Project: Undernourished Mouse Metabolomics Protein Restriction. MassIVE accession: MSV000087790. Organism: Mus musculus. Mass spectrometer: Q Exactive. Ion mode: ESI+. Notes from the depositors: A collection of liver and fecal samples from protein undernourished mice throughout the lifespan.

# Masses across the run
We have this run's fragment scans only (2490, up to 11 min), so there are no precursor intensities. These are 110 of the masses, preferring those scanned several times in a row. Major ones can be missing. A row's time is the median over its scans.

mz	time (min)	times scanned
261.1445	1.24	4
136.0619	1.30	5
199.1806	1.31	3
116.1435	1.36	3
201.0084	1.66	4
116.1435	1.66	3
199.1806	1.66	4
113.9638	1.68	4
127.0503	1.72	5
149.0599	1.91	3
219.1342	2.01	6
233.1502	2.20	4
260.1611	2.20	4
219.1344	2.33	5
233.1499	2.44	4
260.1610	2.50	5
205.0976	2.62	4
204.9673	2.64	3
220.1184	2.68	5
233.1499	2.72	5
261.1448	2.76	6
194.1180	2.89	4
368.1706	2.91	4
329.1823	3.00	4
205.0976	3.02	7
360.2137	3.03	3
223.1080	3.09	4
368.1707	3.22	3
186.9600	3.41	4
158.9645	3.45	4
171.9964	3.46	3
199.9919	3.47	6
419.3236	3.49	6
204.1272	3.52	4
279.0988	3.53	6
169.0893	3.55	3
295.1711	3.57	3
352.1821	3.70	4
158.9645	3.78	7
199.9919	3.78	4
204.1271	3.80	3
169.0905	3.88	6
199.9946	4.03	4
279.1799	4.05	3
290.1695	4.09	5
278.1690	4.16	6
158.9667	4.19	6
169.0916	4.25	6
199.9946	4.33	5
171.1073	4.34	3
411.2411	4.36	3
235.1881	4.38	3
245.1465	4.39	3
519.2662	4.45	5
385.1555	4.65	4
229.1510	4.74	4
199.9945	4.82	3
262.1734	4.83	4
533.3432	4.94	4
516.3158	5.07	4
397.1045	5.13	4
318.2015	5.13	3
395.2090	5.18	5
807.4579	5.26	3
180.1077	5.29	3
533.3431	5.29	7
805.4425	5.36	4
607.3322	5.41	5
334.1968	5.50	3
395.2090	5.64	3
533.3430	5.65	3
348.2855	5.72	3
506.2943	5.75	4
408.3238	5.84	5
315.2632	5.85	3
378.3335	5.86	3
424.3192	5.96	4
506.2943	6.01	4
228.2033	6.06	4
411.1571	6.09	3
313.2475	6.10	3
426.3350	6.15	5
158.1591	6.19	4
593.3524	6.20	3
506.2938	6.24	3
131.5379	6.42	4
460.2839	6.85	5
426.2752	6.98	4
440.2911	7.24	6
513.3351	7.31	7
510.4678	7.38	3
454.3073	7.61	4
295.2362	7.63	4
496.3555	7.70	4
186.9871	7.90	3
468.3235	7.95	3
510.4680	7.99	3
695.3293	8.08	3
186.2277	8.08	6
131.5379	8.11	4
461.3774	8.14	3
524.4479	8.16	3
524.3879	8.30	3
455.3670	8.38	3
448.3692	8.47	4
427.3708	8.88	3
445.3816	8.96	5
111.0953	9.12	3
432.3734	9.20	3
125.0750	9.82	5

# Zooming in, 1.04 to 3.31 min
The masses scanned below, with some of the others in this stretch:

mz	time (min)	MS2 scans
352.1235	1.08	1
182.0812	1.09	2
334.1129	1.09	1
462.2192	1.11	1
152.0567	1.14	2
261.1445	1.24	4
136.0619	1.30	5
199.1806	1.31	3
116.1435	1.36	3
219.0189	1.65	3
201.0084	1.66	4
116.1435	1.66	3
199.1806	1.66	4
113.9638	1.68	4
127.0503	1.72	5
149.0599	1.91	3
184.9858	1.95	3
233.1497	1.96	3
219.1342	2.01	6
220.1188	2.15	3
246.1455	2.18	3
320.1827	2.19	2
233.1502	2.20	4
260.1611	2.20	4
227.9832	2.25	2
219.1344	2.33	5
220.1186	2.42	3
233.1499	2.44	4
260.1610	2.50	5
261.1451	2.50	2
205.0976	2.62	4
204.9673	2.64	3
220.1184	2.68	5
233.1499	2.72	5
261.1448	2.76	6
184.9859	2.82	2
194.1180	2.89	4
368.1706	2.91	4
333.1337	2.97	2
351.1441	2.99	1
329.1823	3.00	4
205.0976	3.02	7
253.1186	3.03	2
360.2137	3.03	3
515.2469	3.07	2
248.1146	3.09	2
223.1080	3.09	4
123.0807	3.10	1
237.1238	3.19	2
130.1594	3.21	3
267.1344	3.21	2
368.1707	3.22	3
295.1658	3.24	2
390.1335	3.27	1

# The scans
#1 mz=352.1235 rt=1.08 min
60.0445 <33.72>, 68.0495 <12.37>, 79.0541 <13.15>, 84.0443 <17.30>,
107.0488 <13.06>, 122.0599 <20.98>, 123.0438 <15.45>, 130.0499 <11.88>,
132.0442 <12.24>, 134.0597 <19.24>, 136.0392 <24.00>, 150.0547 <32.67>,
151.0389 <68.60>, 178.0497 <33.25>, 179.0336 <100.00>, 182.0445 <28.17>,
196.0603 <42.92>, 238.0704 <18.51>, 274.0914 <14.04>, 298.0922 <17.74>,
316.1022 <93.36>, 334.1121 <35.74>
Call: [M+H]+ of C13H21NO10; a weak lead is N-Acetyl-9-O-acetylneuraminic acid, CC(=O)NC1C(O)CC(O)(C(=O)O)OC1C(O)C(O)COC(C)=O or something close to it. Confidence 0.51. Likely class: Organooxygen compounds.
Ranked candidates for C13H21NO10 [M+H]+: N-Acetyl-9-O-acetylneuraminic acid, CC(=O)NC1C(O)CC(O)(C(=O)O)OC1C(O)C(O)COC(C)=O (0.38); 7-O-Acetyl-N-acetylneuraminic acid, CC(=O)NC1C(O)CC(O)(C(=O)O)OC1C(OC(C)=O)C(O)CO (0.07); CC(=O)OCC(O)C(O)C1OC(O)(C(=O)O)CC(O)(C(C)=O)C1N (0.04); CC(=O)NC1C(OC(C)=O)CC(O)(C(=O)O)OC1C(O)C(O)CO (0.04); other (0.47)
Peak assignments: 60.0445 C2H6NO+; 68.0495 C4H6N+; 79.0541 C6H7+; 84.0443 C4H6NO+; 107.0488 C7H7O+; 122.0599 C7H8NO+; 123.0438 C7H7O2+; 130.0499 C5H8NO3+; 132.0442 C8H6NO+; 134.0597 C8H8NO+; 136.0392 C7H6NO2+; 150.0547 C8H8NO2+; 151.0389 C8H7O3+; 178.0497 C9H8NO3+; 179.0336 C9H7O4+; 182.0445 C8H8NO4+; 238.0704 C11H12NO5+; 274.0914 C11H16NO7+ (loss of C2H6O3); 298.0922 C13H16NO7+ (loss of 3 H2O); 316.1022 C13H18NO8+ (loss of 2 H2O); 334.1121 C13H20NO9+ (loss of H2O)

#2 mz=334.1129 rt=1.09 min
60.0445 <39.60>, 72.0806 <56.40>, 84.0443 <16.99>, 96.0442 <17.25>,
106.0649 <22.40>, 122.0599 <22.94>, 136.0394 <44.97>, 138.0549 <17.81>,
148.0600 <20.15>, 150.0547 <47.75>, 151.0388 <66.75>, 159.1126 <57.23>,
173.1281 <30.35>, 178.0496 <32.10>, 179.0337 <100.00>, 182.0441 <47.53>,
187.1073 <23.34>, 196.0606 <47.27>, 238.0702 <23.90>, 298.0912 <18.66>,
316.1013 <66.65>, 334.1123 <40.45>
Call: Comes out with scan 1, and together they fit one molecule, C13H21NO10, as [M+H]+ there and [M+H-H2O]+ here. So this ion is probably C13H20NO9+.
Peak assignments: 60.0445 C2H6NO+; 72.0806 C4H10N+; 84.0443 C4H6NO+; 96.0442 C5H6NO+; 106.0649 C7H8N+; 122.0599 C7H8NO+; 136.0394 C7H6NO2+ (loss of C6H14O7); 138.0549 C7H8NO2+ (loss of C6H12O7); 148.0600 C5H10NO4+ (loss of C8H10O5); 150.0547 C8H8NO2+ (loss of C5H12O7); 151.0388 C8H7O3+ (loss of C5H13NO6); 178.0496 C9H8NO3+; 179.0337 C9H7O4+; 182.0441 C8H8NO4+ (loss of C5H12O5); 196.0606 C9H10NO4+ (loss of C4H10O5); 238.0702 C11H12NO5+; 298.0912 C13H16NO7+ (loss of 2 H2O); 316.1013 C13H18NO8+ (loss of H2O); 334.1123 C13H20NO9+ precursor

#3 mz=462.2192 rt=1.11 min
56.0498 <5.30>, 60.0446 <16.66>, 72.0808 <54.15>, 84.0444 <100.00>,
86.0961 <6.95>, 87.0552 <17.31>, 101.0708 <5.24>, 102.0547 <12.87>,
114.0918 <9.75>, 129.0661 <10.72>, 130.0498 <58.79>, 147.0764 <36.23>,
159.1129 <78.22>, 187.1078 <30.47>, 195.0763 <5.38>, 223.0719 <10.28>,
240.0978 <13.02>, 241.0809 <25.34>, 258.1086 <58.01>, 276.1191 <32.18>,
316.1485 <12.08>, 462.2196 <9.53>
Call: Ion C18H32N5O9+, likely [M+H]+ of C18H31N5O9; structure open. Confidence 0.99. Likely class: Carboxylic acids and derivatives.
Ranked candidates for C18H31N5O9 [M+H]+: CC(C)C(NC(=O)C(N)CO)C(=O)NC(CCC(=O)O)C(=O)NC(CCC(N)=O)C(=O)O (in silico) (0.13); other (0.87)
Peak assignments: 56.0498 C3H6N+; 60.0446 C2H6NO+; 72.0808 C4H10N+; 84.0444 C4H6NO+; 86.0961 C5H12N+; 87.0552 C3H7N2O+; 101.0708 C4H9N2O+; 102.0547 C4H8NO2+; 114.0918 C6H12NO+; 129.0661 C5H9N2O2+; 130.0498 C5H8NO3+; 147.0764 C5H11N2O3+; 159.1129 C7H15N2O2+; 187.1078 C8H15N2O3+; 195.0763 C9H11N2O3+; 223.0719 C10H11N2O4+; 240.0978 C10H14N3O4+; 241.0809 C10H13N2O5+; 258.1086 C10H16N3O5+; 276.1191 C10H18N3O6+ (loss of C8H14N2O3); 462.2196 C18H32N5O9+ precursor

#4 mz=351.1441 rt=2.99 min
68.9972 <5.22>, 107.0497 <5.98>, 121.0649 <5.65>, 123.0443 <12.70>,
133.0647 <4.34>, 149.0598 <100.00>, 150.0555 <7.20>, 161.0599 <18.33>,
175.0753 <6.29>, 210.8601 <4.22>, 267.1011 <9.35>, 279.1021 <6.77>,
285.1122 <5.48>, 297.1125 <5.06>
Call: Ion C18H23O7+, likely [M+H]+ of C18H22O7; structure open. Confidence 0.81.
Peak assignments: 68.9972 C3HO2+; 107.0497 C7H7O+; 121.0649 C8H9O+; 123.0443 C7H7O2+; 133.0647 C9H9O+; 149.0598 C9H9O2+; 161.0599 C10H9O2+ (loss of C8H14O5); 175.0753 C11H11O2+ (loss of C7H12O5); 267.1011 C17H15O3+; 279.1021 C18H15O3+; 285.1122 C17H17O4+; 297.1125 C18H17O4+ (loss of 3 H2O)

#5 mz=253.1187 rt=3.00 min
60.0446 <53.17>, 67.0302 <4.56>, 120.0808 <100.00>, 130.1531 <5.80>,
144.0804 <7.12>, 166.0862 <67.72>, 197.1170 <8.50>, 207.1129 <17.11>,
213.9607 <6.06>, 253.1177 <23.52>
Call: [M+H]+ of C12H16N2O4: Ser-phe, NC(CO)C(=O)NC(Cc1ccccc1)C(=O)O, or an isomer much like it. Confidence 0.92. Likely class: Carboxylic acids and derivatives.
Peak assignments: 60.0446 C2H6NO+ (loss of C10H11NO3); 120.0808 C8H10N+ (loss of C4H7NO4); 144.0804 C10H10N+ (loss of C2H7NO4); 166.0862 C9H12NO2+ (loss of C3H5NO2); 197.1170 C11H17O3+ (loss of CN2O); 207.1129 C11H15N2O2+ (loss of CH2O2); 253.1177 C12H17N2O4+ precursor

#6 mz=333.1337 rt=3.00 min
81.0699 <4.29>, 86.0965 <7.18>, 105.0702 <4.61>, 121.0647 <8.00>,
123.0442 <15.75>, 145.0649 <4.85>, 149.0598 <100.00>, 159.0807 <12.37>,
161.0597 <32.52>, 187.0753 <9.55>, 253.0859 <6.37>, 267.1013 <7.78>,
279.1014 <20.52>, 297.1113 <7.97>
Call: Appears at about the same time as scan 4, and the two masses fit one molecule, C18H22O7, as [M+H]+ there and [M+H-H2O]+ here. So this ion is probably C18H21O6+.
Peak assignments: 81.0699 C6H9+; 105.0702 C8H9+; 121.0647 C8H9O+; 123.0442 C7H7O2+; 145.0649 C10H9O+ (loss of C8H12O5); 149.0598 C9H9O2+ (loss of C9H12O4); 159.0807 C11H11O+ (loss of C7H10O5); 161.0597 C10H9O2+ (loss of C8H12O4); 187.0753 C12H11O2+ (loss of C6H10O4); 253.0859 C16H13O3+; 267.1013 C17H15O3+; 279.1014 C18H15O3+ (loss of 3 H2O); 297.1113 C18H17O4+ (loss of 2 H2O)

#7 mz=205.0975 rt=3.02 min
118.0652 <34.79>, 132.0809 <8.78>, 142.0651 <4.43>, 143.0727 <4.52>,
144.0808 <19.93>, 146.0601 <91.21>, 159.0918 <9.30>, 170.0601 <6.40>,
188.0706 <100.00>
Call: C11H12N2O2, seen as [M+H]+. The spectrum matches Tryptophan, NC(Cc1c[nH]c2ccccc12)C(=O)O (MSI level 2). No standard was run, so an isomer is possible. Belongs to Indoles and derivatives.
Peak assignments: 118.0652 C8H8N+ (piece *c1c[nH]c2ccccc12); 132.0809 C9H10N+ (piece *Cc1c[nH]c2ccccc12); 142.0651 C10H8N+ (loss of CH5NO2); 144.0808 C10H10N+ (loss of CH3NO2); 146.0601 C9H8NO+ (loss of C2H5NO); 159.0918 C10H11N2+ tryptophan immonium; 170.0601 C11H8NO+ (loss of H2O + NH3); 188.0706 C11H10NO2+ (loss of NH3)

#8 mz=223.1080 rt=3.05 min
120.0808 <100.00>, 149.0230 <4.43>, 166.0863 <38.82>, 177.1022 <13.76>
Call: Glycyl-L-phenylalanine, C11H14N2O3, [M+H]+, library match (level 2). SMILES NCC(=O)NC(Cc1ccccc1)C(=O)O.
Peak assignments: 120.0808 C8H10N+ phenylalanine immonium; 166.0863 C9H12NO2+ (piece *NC(Cc1ccccc1)C(=O)O); 177.1022 C10H13N2O+ (loss of CH2O2)

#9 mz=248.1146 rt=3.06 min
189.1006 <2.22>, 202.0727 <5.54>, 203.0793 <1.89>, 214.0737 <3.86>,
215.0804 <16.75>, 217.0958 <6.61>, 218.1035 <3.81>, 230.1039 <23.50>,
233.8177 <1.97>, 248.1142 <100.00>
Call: Ion C11H14N5O2+, likely [M+H]+ of C11H13N5O2; structure open. Confidence 0.77.
Ranked candidates for C11H13N5O2 [M+H]+: CC(CO)c1cn2c3nc[nH]c3c(=O)n(C)c2n1 (in silico) (0.17); other (0.83)
Peak assignments: 202.0727 C9H8N5O+ (loss of C2H6O); 215.0804 C10H9N5O+•; 217.0958 C10H11N5O+•; 218.1035 C10H12N5O+ (loss of CH2O); 230.1039 C11H12N5O+ (loss of H2O); 248.1142 C11H14N5O2+ precursor

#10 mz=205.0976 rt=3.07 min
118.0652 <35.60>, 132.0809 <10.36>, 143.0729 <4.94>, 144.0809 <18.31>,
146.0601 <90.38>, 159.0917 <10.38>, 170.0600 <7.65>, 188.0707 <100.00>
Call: Level 2: Tryptophan | C11H12N2O2 | [M+H]+ | NC(Cc1c[nH]c2ccccc12)C(=O)O. Class: Organoheterocyclic compounds / Indoles and derivatives.
Peak assignments: 118.0652 C8H8N+ (piece *c1c[nH]c2ccccc12); 132.0809 C9H10N+ (piece *Cc1c[nH]c2ccccc12); 144.0809 C10H10N+ (loss of CH3NO2); 146.0601 C9H8NO+ (loss of C2H5NO); 159.0917 C10H11N2+ tryptophan immonium; 170.0600 C11H8NO+ (loss of H2O + NH3); 188.0707 C11H10NO2+ (loss of NH3)

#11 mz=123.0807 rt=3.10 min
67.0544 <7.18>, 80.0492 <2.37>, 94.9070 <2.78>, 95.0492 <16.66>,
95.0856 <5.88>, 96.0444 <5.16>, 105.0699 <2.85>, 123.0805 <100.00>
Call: The ion is C8H11O+. Confidence 1.00.
Peak assignments: 67.0544 C5H7+ (loss of C3H4O); 95.0492 C6H7O+ (loss of C2H4); 95.0856 C7H11+ (loss of CO); 105.0699 C8H9+ (loss of H2O); 123.0805 C8H11O+ precursor

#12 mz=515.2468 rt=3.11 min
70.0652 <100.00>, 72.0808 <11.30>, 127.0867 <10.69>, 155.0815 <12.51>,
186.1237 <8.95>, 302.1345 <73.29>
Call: Ion C21H35N6O9+, likely [M+H]+ of C21H34N6O9; structure open. Confidence 1.00.
Ranked candidates for C21H34N6O9 [M+H]+: CC(C)C(NC(=O)C(N)CC(N)=O)C(=O)N1CCCC1C(=O)NCC(=O)NC(CCC(=O)O)C(=O)O (in silico) (0.21); other (0.79)
Peak assignments: 70.0652 C4H8N+; 72.0808 C4H10N+; 127.0867 C6H11N2O+; 155.0815 C7H11N2O2+; 186.1237 C8H16N3O2+; 302.1345 C12H20N3O6+

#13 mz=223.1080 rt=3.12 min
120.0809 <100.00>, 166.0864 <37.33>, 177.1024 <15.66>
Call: Level 2: Glycyl-L-phenylalanine | C11H14N2O3 | [M+H]+ | NCC(=O)NC(Cc1ccccc1)C(=O)O.
Peak assignments: 120.0809 C8H10N+ phenylalanine immonium; 166.0864 C9H12NO2+ (piece *NC(Cc1ccccc1)C(=O)O); 177.1024 C10H13N2O+ (loss of CH2O2)

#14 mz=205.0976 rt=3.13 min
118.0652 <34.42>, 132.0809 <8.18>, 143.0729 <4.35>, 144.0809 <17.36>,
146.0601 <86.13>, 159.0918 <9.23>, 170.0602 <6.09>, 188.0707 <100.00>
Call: [M+H]+, C11H12N2O2, NC(Cc1c[nH]c2ccccc12)C(=O)O, Tryptophan [level 2] A positional isomer or stereoisomer could give the same spectrum.
Peak assignments: 118.0652 C8H8N+ (piece *c1c[nH]c2ccccc12); 132.0809 C9H10N+ (piece *Cc1c[nH]c2ccccc12); 144.0809 C10H10N+ (loss of CH3NO2); 146.0601 C9H8NO+ (loss of C2H5NO); 159.0918 C10H11N2+ tryptophan immonium; 170.0602 C11H8NO+ (loss of H2O + NH3); 188.0707 C11H10NO2+ (loss of NH3)

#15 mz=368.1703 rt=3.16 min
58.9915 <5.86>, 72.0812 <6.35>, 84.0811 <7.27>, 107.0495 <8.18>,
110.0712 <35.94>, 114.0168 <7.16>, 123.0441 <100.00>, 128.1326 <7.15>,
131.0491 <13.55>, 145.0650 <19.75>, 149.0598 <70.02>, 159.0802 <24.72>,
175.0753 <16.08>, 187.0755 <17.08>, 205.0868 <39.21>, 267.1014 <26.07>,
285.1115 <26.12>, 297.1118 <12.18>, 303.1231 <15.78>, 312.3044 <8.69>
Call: Ion C18H26NO7+, likely [M+NH4]+ of C18H22O7; structure open. Confidence 0.97.
Ranked candidates for C18H22O7 [M+NH4]+: OCC(Cc1ccc(O)c(O)c1)C(CO)C(O)c1ccc(O)c(O)c1 (in silico) (0.10); other (0.90)
Peak assignments: 107.0495 C7H7O+; 123.0441 C7H7O2+; 131.0491 C9H7O+; 145.0650 C10H9O+; 149.0598 C9H9O2+; 159.0802 C11H11O+; 175.0753 C11H11O2+ (loss of C7H15NO5); 187.0755 C12H11O2+ (loss of C6H15NO5); 205.0868 C12H13O3+ (loss of C6H13NO4); 267.1014 C17H15O3+; 285.1115 C17H17O4+; 297.1118 C18H17O4+; 303.1231 C17H19O5+

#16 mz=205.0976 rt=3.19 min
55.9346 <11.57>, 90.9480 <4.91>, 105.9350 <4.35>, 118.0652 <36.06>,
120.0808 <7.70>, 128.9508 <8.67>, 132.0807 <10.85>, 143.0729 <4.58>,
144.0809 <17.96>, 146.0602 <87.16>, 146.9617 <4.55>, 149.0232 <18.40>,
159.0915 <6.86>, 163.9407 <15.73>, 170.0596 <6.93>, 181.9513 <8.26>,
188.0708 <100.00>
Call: C11H12N2O2, [M+H]+: Tryptophan or an isomer (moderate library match). NC(Cc1c[nH]c2ccccc12)C(=O)O Could also be O=C(O)CNCc1c[nH]c2ccccc12.
Peak assignments: 118.0652 C8H8N+ (loss of C3H5NO2); 132.0807 C9H10N+ (loss of C2H3NO2); 144.0809 C10H10N+ (loss of CH3NO2); 146.0602 C9H8NO+ (loss of C2H5NO); 159.0915 C10H11N2+ (loss of CH2O2); 170.0596 C11H8NO+ (loss of H2O + NH3); 188.0708 C11H10NO2+ (loss of NH3)

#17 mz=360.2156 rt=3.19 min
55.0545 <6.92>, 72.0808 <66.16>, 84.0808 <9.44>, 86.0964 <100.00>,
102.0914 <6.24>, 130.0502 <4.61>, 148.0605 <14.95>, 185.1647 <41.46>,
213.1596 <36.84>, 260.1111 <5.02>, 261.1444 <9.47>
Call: Ion C16H30N3O6+, likely [M+H]+ of C16H29N3O6; structure open. Confidence 0.97. Likely class: Polypeptides.
Ranked candidates for C16H29N3O6 [M+H]+: Ile-Val-Glu, CCC(C)C(N)C(=O)NC(C(=O)NC(CCC(=O)O)C(=O)O)C(C)C (0.48); Leu-Val-Glu, CC(C)CC(N)C(=O)NC(C(=O)NC(CCC(=O)O)C(=O)O)C(C)C (0.06); Val-Ile-Glu, CCC(C)C(NC(=O)C(N)C(C)C)C(=O)NC(CCC(=O)O)C(=O)O (0.04); other (0.42)
Peak assignments: 55.0545 C4H7+; 72.0808 C4H10N+; 84.0808 C5H10N+; 86.0964 C5H12N+; 102.0914 C5H12NO+; 130.0502 C5H8NO3+; 148.0605 C5H10NO4+; 185.1647 C10H21N2O+ (loss of C6H9NO5); 213.1596 C11H21N2O2+ (loss of C5H9NO4); 261.1444 C11H21N2O5+ (loss of C5H9NO)

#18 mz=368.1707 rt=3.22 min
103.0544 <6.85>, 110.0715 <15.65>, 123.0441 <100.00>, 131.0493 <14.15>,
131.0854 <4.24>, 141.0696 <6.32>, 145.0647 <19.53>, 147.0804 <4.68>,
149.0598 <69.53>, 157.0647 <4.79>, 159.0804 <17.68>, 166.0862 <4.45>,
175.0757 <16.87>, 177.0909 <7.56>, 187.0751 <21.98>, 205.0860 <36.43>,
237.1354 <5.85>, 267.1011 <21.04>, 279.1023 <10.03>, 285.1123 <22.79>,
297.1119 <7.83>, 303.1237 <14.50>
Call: Ion C18H26NO7+, likely [M+NH4]+ of C18H22O7; structure open. Confidence 0.99.
Ranked candidates for C18H22O7 [M+NH4]+: OCC(Cc1ccc(O)c(O)c1)C(CO)C(O)c1ccc(O)c(O)c1 (in silico) (0.10); other (0.90)
Peak assignments: 103.0544 C8H7+; 123.0441 C7H7O2+; 131.0493 C9H7O+; 131.0854 C10H11+; 141.0696 C11H9+; 145.0647 C10H9O+; 147.0804 C10H11O+; 149.0598 C9H9O2+; 157.0647 C11H9O+; 159.0804 C11H11O+; 166.0862 C9H12NO2+; 175.0757 C11H11O2+ (loss of C7H15NO5); 177.0909 C11H13O2+ (loss of C7H13NO5); 187.0751 C12H11O2+ (loss of C6H15NO5); 205.0860 C12H13O3+ (loss of C6H13NO4); 267.1011 C17H15O3+; 279.1023 C18H15O3+; 285.1123 C17H17O4+; 297.1119 C18H17O4+; 303.1237 C17H19O5+

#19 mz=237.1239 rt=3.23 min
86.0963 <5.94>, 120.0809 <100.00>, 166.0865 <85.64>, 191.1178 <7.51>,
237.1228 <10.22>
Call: Ion C12H17N2O3+, likely [M+H]+ of C12H16N2O3; structure open. Confidence 1.00.
Ranked candidates for C12H16N2O3 [M+H]+: Ala-phe, CC(N)C(=O)NC(Cc1ccccc1)C(=O)O (0.31); other (0.69)
Peak assignments: 86.0963 C5H12N+ (loss of C7H5NO3); 120.0809 C8H10N+ (loss of C4H7NO3); 166.0865 C9H12NO2+ (loss of C3H5NO); 191.1178 C11H15N2O+ (loss of CH2O2); 237.1228 C12H17N2O3+ precursor

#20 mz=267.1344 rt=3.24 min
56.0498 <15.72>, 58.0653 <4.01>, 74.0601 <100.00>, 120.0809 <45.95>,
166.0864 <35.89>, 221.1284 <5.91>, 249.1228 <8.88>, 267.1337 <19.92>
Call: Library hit: H-Thr-Phe-OH; C13H18N2O4; [M+H]+; CC(O)C(N)C(=O)NC(Cc1ccccc1)C(=O)O. Regioisomers cannot be ruled out by MS2. (Organic acids and derivatives > Carboxylic acids and derivatives).
Peak assignments: 56.0498 C3H6N+; 58.0653 C3H8N+; 74.0601 C3H8NO+ (loss of C10H11NO3); 120.0809 C8H10N+ phenylalanine immonium; 166.0864 C9H12NO2+ (piece *NC(Cc1ccccc1)C(=O)O); 221.1284 C12H17N2O2+ (loss of CH2O2); 249.1228 C13H17N2O3+ (loss of H2O); 267.1337 C13H19N2O4+ precursor

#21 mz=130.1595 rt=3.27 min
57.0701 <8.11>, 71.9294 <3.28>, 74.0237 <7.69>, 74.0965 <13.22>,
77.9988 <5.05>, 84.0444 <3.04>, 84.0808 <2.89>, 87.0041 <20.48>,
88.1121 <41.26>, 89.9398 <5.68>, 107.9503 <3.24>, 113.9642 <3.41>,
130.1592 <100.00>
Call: The ion is C8H20N+. Confidence 1.00.
Peak assignments: 57.0701 C4H9+ (loss of C4H11N); 74.0965 C4H12N+ (loss of C4H8); 88.1121 C5H14N+ (loss of C3H6); 130.1592 C8H20N+ precursor

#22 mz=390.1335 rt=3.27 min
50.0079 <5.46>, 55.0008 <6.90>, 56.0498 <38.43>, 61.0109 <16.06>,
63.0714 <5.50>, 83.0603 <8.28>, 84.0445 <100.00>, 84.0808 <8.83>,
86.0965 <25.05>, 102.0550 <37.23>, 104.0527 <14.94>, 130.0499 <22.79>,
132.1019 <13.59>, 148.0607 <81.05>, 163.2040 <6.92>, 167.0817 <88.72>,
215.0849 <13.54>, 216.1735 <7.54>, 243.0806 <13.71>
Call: The ion is C15H24N3O7S+. Confidence 0.99. Likely class: Polypeptides.
Ranked candidates: Glu-Met-Glu, CSCCC(NC(=O)C(N)CCC(=O)O)C(=O)NC(CCC(=O)O)C(=O)O as [M+H-H2O]+ (0.24); CSCCC(NC(=O)C1CCC(=O)N1)C(=O)NC(CCC(=O)O)C(=O)O as [M+H]+ (in silico) (0.13); other (0.63)
Peak assignments: 56.0498 C3H6N+; 61.0109 C2H5S+; 83.0603 C4H7N2+; 84.0445 C4H6NO+; 84.0808 C5H10N+; 86.0965 C5H12N+; 102.0550 C4H8NO2+; 104.0527 C4H10NS+; 130.0499 C5H8NO3+; 132.1019 C6H14NO2+; 148.0607 C5H10NO4+; 167.0817 C8H11N2O2+; 215.0849 C9H15N2O2S+ (loss of C6H9NO5); 243.0806 C10H15N2O3S+ (loss of C5H9NO4)

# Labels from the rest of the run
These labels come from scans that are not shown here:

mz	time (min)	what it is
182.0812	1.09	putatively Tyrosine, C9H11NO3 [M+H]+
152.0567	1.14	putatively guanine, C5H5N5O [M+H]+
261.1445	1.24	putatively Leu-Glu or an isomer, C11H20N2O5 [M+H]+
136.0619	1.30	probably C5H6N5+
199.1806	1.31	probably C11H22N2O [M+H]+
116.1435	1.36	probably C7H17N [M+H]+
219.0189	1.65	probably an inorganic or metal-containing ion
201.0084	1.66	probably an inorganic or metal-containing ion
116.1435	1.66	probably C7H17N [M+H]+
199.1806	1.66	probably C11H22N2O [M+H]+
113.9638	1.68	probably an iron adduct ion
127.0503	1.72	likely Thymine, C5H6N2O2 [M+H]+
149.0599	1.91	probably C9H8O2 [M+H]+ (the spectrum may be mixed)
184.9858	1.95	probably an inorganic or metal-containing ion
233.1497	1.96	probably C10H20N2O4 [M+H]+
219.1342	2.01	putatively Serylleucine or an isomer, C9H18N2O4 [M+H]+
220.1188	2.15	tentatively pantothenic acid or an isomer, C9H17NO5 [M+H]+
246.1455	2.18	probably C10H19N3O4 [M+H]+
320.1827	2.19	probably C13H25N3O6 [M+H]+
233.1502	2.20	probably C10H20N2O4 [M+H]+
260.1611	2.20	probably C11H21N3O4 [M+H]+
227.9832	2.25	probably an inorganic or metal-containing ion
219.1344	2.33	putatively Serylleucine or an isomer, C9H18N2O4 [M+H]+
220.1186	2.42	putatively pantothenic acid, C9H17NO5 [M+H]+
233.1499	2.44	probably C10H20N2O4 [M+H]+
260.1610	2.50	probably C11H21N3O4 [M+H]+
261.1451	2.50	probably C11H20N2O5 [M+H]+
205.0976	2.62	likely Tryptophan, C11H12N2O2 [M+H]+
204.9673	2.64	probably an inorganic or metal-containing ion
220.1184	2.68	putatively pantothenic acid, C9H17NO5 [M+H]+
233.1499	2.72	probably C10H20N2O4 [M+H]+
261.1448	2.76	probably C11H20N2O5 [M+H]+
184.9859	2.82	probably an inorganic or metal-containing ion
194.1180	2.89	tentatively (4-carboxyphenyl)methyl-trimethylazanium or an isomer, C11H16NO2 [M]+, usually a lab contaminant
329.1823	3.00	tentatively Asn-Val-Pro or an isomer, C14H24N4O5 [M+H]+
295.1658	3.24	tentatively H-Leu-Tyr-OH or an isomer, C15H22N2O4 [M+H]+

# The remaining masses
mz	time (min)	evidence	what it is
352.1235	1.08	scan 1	tentatively N-Acetyl-9-O-acetylneuraminic acid or an isomer, C13H21NO10 [M+H]+
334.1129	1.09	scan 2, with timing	probably [M+H-H2O]+ of the molecule that gives 352.1235 (tentatively N-Acetyl-9-O-acetylneuraminic acid or an isomer)
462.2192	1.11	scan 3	probably C18H31N5O9 [M+H]+
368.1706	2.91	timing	probably [M+NH4]+ of the molecule that gives 351.1441 (C18H22O7)
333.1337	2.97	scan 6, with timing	probably [M+H-H2O]+ of the molecule that gives 351.1441 (C18H22O7)
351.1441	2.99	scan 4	probably C18H22O7 [M+H]+
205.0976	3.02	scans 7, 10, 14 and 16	putatively Tryptophan, C11H12N2O2 [M+H]+
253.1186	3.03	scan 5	Ser-phe or an isomer, C12H16N2O4 [M+H]+
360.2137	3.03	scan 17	probably C16H29N3O6 [M+H]+
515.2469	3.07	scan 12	probably C21H34N6O9 [M+H]+
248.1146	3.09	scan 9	probably C11H13N5O2 [M+H]+
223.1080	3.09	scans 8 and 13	putatively Glycyl-L-phenylalanine, C11H14N2O3 [M+H]+
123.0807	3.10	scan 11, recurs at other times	C8H11O+ (perhaps background, or a peak's tail)
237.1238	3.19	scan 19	probably C12H16N2O3 [M+H]+
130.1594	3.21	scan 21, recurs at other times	C8H20N+ (perhaps background, or a peak's tail)
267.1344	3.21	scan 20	putatively H-Thr-Phe-OH, C13H18N2O4 [M+H]+
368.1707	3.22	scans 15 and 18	probably C18H22O7 [M+NH4]+
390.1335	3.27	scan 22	C15H24N3O7S+

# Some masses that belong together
- At 1.08 min, 2 masses probably come from one molecule, tentatively N-Acetyl-9-O-acetylneuraminic acid or an isomer (C13H21NO10): 352.1235 [M+H]+ and 334.1129 [M+H-H2O]+.
- At 2.99 min, 3 masses probably come from one molecule, C18H22O7: 351.1441 [M+H]+, 368.1706 [M+NH4]+ and 333.1337 [M+H-H2O]+.